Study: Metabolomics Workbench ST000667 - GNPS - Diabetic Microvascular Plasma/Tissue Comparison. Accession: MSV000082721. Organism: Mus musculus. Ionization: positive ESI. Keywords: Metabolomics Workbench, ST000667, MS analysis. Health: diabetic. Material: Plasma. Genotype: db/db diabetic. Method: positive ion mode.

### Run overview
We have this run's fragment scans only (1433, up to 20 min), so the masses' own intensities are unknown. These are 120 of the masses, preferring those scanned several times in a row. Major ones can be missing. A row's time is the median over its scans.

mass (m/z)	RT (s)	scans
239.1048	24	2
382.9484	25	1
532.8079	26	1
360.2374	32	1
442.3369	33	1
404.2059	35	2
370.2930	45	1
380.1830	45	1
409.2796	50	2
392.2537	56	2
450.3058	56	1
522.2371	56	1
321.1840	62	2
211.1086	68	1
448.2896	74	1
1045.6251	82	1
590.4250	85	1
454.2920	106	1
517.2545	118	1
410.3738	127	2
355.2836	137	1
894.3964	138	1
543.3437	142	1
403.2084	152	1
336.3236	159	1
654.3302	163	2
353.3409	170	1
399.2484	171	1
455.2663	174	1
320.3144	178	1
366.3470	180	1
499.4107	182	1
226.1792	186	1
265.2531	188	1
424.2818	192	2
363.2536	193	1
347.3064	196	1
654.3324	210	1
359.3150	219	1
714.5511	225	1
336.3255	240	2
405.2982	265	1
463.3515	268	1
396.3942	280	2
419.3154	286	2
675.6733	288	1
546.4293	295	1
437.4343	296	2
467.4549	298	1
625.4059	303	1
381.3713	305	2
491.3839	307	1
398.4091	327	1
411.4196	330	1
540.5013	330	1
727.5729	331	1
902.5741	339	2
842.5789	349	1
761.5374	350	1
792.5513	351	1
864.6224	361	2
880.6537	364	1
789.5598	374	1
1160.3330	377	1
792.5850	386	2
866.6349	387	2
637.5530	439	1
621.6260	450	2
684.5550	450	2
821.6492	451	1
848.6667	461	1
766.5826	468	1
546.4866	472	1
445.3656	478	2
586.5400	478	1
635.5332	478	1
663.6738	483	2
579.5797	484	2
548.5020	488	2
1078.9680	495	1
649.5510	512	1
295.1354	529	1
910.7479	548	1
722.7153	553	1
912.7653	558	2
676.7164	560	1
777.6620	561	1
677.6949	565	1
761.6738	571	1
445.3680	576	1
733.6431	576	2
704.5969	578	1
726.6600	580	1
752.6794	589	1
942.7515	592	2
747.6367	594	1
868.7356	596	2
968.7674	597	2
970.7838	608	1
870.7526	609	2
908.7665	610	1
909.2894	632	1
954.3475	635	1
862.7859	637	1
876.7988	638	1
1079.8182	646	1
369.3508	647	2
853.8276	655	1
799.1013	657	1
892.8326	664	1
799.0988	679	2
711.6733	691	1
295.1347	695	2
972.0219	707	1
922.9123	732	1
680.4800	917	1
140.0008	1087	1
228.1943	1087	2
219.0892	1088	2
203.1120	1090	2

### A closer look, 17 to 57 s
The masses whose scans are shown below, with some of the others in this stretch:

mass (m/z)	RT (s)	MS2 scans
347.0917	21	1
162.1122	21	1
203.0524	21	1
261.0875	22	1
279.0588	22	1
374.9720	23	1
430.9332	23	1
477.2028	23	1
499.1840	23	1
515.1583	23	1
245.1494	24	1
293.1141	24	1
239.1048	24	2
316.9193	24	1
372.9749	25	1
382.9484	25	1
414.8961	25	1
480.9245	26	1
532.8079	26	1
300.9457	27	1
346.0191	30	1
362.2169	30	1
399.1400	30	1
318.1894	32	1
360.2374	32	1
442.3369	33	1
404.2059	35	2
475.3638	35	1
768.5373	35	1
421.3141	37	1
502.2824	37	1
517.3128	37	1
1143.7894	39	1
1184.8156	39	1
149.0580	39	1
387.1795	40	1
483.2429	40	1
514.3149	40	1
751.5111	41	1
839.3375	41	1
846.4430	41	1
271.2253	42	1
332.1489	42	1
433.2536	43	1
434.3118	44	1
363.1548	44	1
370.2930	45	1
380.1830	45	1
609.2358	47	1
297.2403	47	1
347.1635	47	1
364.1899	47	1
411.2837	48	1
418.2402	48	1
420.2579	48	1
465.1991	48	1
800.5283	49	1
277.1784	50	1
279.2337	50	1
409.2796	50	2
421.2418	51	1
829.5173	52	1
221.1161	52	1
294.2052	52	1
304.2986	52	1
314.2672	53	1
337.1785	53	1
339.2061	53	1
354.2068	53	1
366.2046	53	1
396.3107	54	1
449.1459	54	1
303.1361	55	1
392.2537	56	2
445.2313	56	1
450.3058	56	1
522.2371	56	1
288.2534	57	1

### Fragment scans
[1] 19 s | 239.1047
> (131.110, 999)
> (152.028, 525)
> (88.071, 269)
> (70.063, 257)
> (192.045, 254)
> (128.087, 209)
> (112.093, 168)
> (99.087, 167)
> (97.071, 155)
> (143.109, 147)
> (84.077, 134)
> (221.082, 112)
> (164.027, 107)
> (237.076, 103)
Best ion formula, uncertain: C8H19N2O4S+. A better scan would help confirm this.

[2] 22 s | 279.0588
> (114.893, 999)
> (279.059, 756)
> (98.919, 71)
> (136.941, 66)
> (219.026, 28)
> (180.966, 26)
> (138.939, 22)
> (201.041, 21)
Reads as inorganic or metal-containing ion. (p = 0.65)

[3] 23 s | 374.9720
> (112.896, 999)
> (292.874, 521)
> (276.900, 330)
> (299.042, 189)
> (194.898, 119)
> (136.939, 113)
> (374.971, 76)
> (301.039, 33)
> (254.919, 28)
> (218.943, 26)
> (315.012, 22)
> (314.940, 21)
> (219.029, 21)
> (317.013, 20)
Reads as inorganic or metal-containing ion. (p = 0.65)

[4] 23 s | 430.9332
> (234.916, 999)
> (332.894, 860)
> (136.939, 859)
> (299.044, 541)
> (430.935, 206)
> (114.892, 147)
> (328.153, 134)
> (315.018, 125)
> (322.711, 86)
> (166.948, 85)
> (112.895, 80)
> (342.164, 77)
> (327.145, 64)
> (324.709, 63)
Reads as inorganic or metal-containing ion. (p = 0.65)

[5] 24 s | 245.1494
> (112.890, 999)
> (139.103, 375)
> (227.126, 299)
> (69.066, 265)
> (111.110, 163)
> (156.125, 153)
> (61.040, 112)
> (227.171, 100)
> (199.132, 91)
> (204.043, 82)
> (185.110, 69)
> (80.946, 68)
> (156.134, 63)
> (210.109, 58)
Best ion formula, uncertain: C11H21N2O4+. This spectrum alone may not be enough to confirm it.

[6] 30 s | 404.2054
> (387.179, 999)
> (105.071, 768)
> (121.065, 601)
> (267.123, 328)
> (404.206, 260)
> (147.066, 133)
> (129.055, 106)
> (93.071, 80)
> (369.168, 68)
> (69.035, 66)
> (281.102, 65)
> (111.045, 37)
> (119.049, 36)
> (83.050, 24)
Likely formula C22H26O6 ([M+NH4]+, ion C22H30NO6+). (p = 0.99).
Peaks:
93.071: C7H9+
105.071: C8H9+
121.065: C8H9O+
129.055: C6H9O3+
147.066: C6H11O4+
267.123: C14H19O5+
281.102: C14H17O6+
369.168: C22H25O5+
387.179: C22H27O6+
404.206: C22H30NO6+ precursor
Candidates for C22H26O6 [M+NH4]+, with the chance of each:
0.47 Cc1ccc(C2OC3COC(c4ccc(C)cc4)OC3C(C(O)CO)O2)cc1
0.06 Cc1cccc(C2OC3COC(c4cccc(C)c4)OC3C(C(O)CO)O2)c1
0.05 Cc1ccccc1C1OC2COC(c3ccccc3C)OC2C(C(O)CO)O1
0.04 Cc1ccc(C2OCC(C3OC(c4ccc(C)cc4)OC3C(O)CO)O2)cc1
0.38 not listed

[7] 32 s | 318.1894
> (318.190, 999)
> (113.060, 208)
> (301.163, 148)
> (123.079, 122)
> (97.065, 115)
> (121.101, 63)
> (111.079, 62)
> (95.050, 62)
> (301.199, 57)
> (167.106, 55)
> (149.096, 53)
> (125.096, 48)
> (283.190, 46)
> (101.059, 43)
Best ion formula, uncertain: C15H28NO6+. (p = 0.54).
Peaks:
95.050: C6H7O+
97.065: C6H9O+
101.059: C5H9O2+
111.079: C7H11O+
113.060: C6H9O2+
121.101: C9H13+
125.096: C8H13O+
149.096: C10H13O+
167.106: C10H15O2+
301.163: C15H25O6+
318.190: C15H28NO6+ precursor

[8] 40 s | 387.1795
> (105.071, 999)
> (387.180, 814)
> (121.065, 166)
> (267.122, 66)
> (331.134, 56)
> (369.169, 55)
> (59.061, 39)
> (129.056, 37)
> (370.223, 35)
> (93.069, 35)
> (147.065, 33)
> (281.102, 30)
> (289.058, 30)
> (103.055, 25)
Elutes with scan 6, and together they fit one molecule, C22H26O6, as [M+NH4]+ there and [M+H]+ here. The ion is then C22H27O6+.
Peaks:
105.071: C8H9+
121.065: C8H9O+
267.122: C14H19O5+
369.169: C22H25O5+
387.180: C22H27O6+ precursor
Candidates for C22H26O6 [M+H]+, with the chance of each:
0.51 Cc1ccc(C2OC3COC(c4ccc(C)cc4)OC3C(C(O)CO)O2)cc1
0.05 Cc1ccc(C2OCC(C(O)C(O)C3COC(c4ccc(C)cc4)O3)O2)cc1
0.44 not listed

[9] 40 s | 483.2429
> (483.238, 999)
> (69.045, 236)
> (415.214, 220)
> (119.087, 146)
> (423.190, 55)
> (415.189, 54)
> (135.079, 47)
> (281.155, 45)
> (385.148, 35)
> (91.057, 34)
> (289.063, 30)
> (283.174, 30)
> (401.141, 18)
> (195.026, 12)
Fragments with one fitting formula: 119.087 C9H11+, 69.045 C3H5N2+.

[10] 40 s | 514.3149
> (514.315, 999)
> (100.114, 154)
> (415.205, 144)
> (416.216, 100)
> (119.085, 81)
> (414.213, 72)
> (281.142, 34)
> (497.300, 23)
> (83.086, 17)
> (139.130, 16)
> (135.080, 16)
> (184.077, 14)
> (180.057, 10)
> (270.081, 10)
Fragments with one fitting formula: 119.085 C9H11+, 83.086 C6H11+.

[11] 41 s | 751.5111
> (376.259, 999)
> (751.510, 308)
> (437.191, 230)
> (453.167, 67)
Best ion formula, uncertain: C42H67N6O6+. This ion alone may not settle the call. (p = 0.50).
Peaks:
376.259: C21H34N3O3+
437.191: C22H25N6O4+
751.510: C42H67N6O6+ precursor

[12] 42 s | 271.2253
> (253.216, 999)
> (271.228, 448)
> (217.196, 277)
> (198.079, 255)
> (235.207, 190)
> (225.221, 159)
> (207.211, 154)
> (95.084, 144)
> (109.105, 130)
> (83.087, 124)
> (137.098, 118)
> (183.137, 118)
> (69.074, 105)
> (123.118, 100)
Ion formula C16H31O3+; adduct and structure open. (p = 0.91).
Peaks:
207.211: C15H27+
217.196: C16H25+
225.221: C15H29O+
253.216: C16H29O2+
271.228: C16H31O3+ precursor
Candidates for C16H30O3 [M+H]+, with the chance of each:
0.15 8-Oxohexadecanoic acid, CCCCCCCCC(=O)CCCCCCC(=O)O
0.06 7-Keto palmitic acid, CCCCCCCCCC(=O)CCCCCC(=O)O
0.04 10-keto palmitic acid, CCCCCCC(=O)CCCCCCCCC(=O)O
0.03 9-Oxohexadecanoic acid, CCCCCCCC(=O)CCCCCCCC(=O)O
0.72 not listed

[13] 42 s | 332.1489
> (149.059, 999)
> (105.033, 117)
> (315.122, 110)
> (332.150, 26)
[M+NH4]+ of C18H18O5, probably Diethylene glycol dibenzoate, O=C(OCCOCCOC(=O)c1ccccc1)c1ccccc1. (p = 0.87). Likely class: Benzene and substituted derivatives.
Peaks:
105.033: C7H5O+ benzoyl
149.059: C9H9O2+ (*CCOC(=O)c1ccccc1)
315.122: C18H19O5+
332.150: C18H22NO5+ precursor
Candidates for C18H18O5 [M+NH4]+, with the chance of each:
0.87 Diethylene glycol dibenzoate, O=C(OCCOCCOC(=O)c1ccccc1)c1ccccc1
0.13 not listed

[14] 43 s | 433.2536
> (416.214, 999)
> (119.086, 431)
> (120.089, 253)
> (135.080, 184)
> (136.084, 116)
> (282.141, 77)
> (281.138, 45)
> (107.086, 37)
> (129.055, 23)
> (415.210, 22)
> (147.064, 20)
Ranked ion formulas (unconfirmed): C20H37N2O8+, score 0.20. Fragments with one fitting formula: 119.086 C9H11+.

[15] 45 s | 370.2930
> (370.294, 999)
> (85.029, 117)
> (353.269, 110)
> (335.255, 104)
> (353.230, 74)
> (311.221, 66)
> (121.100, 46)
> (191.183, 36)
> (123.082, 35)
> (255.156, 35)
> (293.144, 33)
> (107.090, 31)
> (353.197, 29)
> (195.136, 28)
Level 3: CAR 14:1 | C21H39NO4 | [M+H]+. Double-bond position and branching are not determined.
Peaks:
85.029: C4H5O2+
311.221: C18H31O4+
353.269: C21H37O4+
370.294: C21H40NO4+ precursor

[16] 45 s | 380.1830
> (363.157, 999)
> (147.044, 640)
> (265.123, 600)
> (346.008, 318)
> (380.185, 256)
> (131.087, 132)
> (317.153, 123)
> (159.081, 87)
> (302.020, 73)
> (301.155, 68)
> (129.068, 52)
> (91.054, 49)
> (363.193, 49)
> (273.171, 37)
Ranked ion formulas (unconfirmed): C21H27NNaO4+, score 0.09. Neutral losses: NH3 to 363.157.

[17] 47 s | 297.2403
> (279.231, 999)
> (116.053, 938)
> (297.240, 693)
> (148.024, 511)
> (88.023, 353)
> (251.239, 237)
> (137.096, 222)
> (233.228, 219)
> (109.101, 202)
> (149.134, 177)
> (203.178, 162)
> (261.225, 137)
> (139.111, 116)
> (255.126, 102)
Neutral losses: H2O to 279.231. Fragments with one fitting formula: 109.101 C8H13+.

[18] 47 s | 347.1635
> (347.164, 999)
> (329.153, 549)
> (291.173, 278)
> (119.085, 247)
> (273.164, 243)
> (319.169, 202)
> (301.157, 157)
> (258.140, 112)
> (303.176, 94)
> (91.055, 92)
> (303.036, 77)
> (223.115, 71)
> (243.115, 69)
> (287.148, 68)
Ion formula C23H23O3+; adduct and structure open. (p = 0.98).
Peaks:
91.055: C7H7+
119.085: C9H11+
258.140: C20H18+•
273.164: C21H21+
291.173: C21H23O+
303.176: C22H23O+
319.169: C22H23O2+
329.153: C23H21O2+
347.164: C23H23O3+ precursor

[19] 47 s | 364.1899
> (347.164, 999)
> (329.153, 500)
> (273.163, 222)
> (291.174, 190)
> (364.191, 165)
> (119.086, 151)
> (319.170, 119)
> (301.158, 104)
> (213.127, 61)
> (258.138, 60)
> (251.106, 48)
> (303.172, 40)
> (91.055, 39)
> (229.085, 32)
Likely formula C23H22O3 ([M+NH4]+, ion C23H26NO3+). (p = 0.76).
Peaks:
119.086: C9H11+
213.127: C15H17O+
251.106: C17H15O2+
273.163: C21H21+
291.174: C21H23O+
301.158: C22H21O+
319.170: C22H23O2+
329.153: C23H21O2+
347.164: C23H23O3+
364.191: C23H26NO3+ precursor

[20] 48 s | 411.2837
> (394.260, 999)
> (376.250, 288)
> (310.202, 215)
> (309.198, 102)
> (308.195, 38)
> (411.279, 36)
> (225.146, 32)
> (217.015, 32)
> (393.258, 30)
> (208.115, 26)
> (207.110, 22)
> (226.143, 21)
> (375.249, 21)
Ranked ion formulas (unconfirmed): C22H39N2O5+, score 0.84. Under C22H39N2O5+: peaks explained: 394.260 C22H36NO5+, 376.250 C22H34NO4+, 310.202 C17H28NO4+. Neutral losses: NH3 to 394.260.

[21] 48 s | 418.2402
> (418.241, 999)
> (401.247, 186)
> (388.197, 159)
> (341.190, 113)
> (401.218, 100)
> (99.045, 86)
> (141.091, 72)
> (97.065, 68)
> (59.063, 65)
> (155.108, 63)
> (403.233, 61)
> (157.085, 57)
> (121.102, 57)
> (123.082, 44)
Fragments with one fitting formula: 121.102 C9H13+.

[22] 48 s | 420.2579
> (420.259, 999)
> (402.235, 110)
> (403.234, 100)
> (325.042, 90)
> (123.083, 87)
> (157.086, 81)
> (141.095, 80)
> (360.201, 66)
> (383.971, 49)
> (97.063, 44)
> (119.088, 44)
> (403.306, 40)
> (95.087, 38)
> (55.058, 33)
Fragments with one fitting formula: 157.086 C8H13O3+.

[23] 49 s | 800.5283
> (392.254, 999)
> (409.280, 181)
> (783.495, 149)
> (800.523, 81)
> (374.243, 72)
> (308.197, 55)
Best ion formula, uncertain: C42H70N7O8+. This ion alone may not settle the call. (p = 0.61).
Peaks:
308.197: C16H26N3O3+
374.243: C21H32N3O3+
800.523: C42H70N7O8+ precursor

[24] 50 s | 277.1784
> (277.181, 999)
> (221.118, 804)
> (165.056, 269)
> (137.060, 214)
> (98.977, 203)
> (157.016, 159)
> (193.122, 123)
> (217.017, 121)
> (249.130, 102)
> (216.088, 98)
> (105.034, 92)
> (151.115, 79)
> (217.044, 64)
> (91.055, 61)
Best ion formula, uncertain: C17H25O3+. This ion alone may not settle the call. (p = 0.77).
Peaks:
91.055: C7H7+
105.034: C7H5O+
137.060: C8H9O2+
193.122: C12H17O2+
221.118: C13H17O3+
277.181: C17H25O3+ precursor

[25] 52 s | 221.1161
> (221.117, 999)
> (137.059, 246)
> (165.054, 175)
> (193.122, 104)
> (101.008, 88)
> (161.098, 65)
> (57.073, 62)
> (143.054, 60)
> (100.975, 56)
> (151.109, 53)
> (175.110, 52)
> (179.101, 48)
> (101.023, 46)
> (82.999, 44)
Ion formula C13H17O3+; adduct and structure open.

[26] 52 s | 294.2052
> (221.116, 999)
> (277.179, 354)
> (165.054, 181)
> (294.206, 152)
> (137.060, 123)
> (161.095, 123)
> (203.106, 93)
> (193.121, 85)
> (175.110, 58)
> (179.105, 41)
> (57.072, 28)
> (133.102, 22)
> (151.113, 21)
Ion formula C17H28NO3+; adduct and structure open. (p = 1.00).
Peaks:
137.060: C8H9O2+
165.054: C9H9O3+
193.121: C12H17O2+
221.116: C13H17O3+
277.179: C17H25O3+
294.206: C17H28NO3+ precursor

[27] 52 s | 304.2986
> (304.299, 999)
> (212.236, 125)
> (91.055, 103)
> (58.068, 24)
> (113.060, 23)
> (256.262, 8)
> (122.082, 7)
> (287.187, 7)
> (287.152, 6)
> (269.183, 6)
[M]+ of C21H38N: Benzododecinium, CCCCCCCCCCCC[N+](C)(C)Cc1ccccc1, or an isomer much like it. (p = 0.90). Likely class: Benzene and substituted derivatives. A better scan would help confirm this.
Peaks:
91.055: C7H7+
212.236: C14H30N+
304.299: C21H38N+ precursor

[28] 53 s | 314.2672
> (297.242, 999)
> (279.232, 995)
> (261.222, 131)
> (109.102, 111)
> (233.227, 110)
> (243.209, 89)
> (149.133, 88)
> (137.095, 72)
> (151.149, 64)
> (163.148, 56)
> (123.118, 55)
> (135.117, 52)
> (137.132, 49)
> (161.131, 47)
Likely formula C18H32O3 ([M+NH4]+, ion C18H36NO3+). (p = 0.85).
Peaks:
123.118: C9H15+
135.117: C10H15+
137.132: C10H17+
149.133: C11H17+
151.149: C11H19+
163.148: C12H19+
233.227: C17H29+
261.222: C18H29O+
279.232: C18H31O2+
297.242: C18H33O3+

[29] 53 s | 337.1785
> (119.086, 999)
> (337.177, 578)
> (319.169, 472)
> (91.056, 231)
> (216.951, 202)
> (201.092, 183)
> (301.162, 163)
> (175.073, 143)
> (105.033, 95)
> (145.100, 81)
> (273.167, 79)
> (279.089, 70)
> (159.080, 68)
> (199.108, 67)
Neutral losses: H2O to 319.169. Fragments with one fitting formula: 119.086 C9H11+.

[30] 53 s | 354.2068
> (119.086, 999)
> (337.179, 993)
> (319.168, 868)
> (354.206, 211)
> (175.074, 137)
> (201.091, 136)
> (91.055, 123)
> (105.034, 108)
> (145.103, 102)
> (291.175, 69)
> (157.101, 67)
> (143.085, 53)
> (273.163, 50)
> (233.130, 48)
Likely formula C22H24O3 ([M+NH4]+, ion C22H28NO3+). (p = 0.85).
Peaks:
91.055: C7H7+
105.034: C7H5O+
119.086: C9H11+
143.085: C11H11+
157.101: C12H13+
175.074: C11H11O2+
201.091: C13H13O2+
273.163: C21H21+
291.175: C21H23O+
319.168: C22H23O2+
337.179: C22H25O3+
354.206: C22H28NO3+ precursor

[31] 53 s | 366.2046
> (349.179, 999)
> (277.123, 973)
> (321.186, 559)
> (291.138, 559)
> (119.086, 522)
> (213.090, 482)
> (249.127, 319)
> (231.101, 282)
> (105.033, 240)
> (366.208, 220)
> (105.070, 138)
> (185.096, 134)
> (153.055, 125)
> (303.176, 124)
Ranked ion formulas (unconfirmed): C23H28NO3+, score 0.81; C15H32N3O5S+, score 0.18. Under C23H28NO3+: fragment formulas: 349.179 C23H25O3+, 321.186 C22H25O2+, 303.176 C22H23O+, 291.138 C20H19O2+, 277.123 C19H17O2+, 249.127 C18H17O+, 231.101 C14H15O3+, 213.090 C14H13O2+, 185.096 C13H13O+, 153.055 C8H9O3+, 119.086 C9H11+, 105.070 C8H9+, 105.033 C7H5O+. Neutral losses: NH3 to 349.179.

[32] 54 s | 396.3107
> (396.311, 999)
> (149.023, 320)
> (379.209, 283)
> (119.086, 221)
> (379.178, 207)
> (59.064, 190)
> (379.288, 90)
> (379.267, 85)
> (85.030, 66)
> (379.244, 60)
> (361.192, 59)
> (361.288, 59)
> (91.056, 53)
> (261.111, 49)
Best ion formula, uncertain: C23H42NO4+.

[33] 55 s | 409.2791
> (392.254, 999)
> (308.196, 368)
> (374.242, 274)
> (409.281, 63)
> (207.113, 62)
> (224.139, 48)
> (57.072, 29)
Best ion formula, uncertain: C21H37N4O4+. (p = 0.89).
Peaks:
207.113: C11H15N2O2+
224.139: C11H18N3O2+
308.196: C16H26N3O3+
374.242: C21H32N3O3+
392.254: C21H34N3O4+
409.281: C21H37N4O4+ precursor

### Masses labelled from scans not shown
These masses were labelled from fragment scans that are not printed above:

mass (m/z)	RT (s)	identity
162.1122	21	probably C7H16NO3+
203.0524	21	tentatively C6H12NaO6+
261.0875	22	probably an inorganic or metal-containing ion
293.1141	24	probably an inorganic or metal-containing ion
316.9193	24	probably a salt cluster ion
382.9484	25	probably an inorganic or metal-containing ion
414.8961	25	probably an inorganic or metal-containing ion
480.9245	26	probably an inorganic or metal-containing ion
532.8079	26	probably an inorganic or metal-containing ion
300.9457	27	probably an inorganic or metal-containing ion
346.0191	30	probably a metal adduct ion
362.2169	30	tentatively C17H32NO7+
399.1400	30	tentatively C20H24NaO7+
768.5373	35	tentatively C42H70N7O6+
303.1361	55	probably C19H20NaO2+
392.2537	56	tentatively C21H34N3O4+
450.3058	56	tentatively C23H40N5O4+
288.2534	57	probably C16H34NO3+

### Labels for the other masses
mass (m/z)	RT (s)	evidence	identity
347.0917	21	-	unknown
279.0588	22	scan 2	probably an inorganic or metal-containing ion
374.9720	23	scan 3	probably an inorganic or metal-containing ion
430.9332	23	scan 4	probably an inorganic or metal-containing ion
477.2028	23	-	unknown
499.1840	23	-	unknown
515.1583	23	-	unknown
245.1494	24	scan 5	tentatively C11H21N2O4+
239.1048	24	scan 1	tentatively C8H19N2O4S+
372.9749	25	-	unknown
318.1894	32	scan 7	tentatively C15H28NO6+
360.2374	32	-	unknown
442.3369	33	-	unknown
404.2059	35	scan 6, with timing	probably [M+NH4]+ of the molecule that gives 387.1795 (C22H26O6)
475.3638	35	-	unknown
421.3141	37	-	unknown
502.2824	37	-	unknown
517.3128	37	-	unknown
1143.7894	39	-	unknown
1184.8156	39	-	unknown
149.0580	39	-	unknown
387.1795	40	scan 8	probably C22H26O6 [M+H]+
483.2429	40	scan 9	unknown
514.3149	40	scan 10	unknown
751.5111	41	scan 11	tentatively C42H67N6O6+
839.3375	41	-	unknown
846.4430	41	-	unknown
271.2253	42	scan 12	C16H31O3+
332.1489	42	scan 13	likely Diethylene glycol dibenzoate, C18H18O5 [M+NH4]+, usually a lab contaminant
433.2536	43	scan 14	unknown
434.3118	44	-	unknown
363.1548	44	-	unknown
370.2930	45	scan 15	CAR 14:1, C21H39NO4 [M+H]+
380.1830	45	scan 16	unknown
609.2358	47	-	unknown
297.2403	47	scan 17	unknown
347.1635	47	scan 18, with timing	probably [M+H]+ of the molecule that gives 364.1899 (C23H22O3)
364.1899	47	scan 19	probably C23H22O3 [M+NH4]+
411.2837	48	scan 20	unknown
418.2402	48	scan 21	unknown
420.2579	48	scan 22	unknown
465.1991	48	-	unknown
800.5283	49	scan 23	tentatively C42H70N7O8+
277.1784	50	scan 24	tentatively C17H25O3+
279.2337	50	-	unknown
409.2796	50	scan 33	tentatively C21H37N4O4+
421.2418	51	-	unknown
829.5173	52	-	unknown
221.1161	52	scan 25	probably C13H17O3+
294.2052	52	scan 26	C17H28NO3+
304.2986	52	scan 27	likely Benzododecinium or an isomer, C21H38N [M]+, usually a lab contaminant
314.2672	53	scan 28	probably C18H32O3 [M+NH4]+
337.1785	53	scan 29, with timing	probably [M+H]+ of the molecule that gives 354.2068 (C22H24O3)
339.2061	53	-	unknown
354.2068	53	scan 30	probably C22H24O3 [M+NH4]+
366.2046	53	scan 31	unknown
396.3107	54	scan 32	tentatively C23H42NO4+
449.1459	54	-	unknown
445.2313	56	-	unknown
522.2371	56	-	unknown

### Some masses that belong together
- At 40 s, 2 masses probably come from one molecule, C22H26O6: 387.1795 [M+H]+ and 404.2059 [M+NH4]+.
- At 47 s, 2 masses probably come from one molecule, C23H22O3: 364.1899 [M+NH4]+ and 347.1635 [M+H]+.
- At 53 s, 2 masses probably come from one molecule, C22H24O3: 354.2068 [M+NH4]+ and 337.1785 [M+H]+.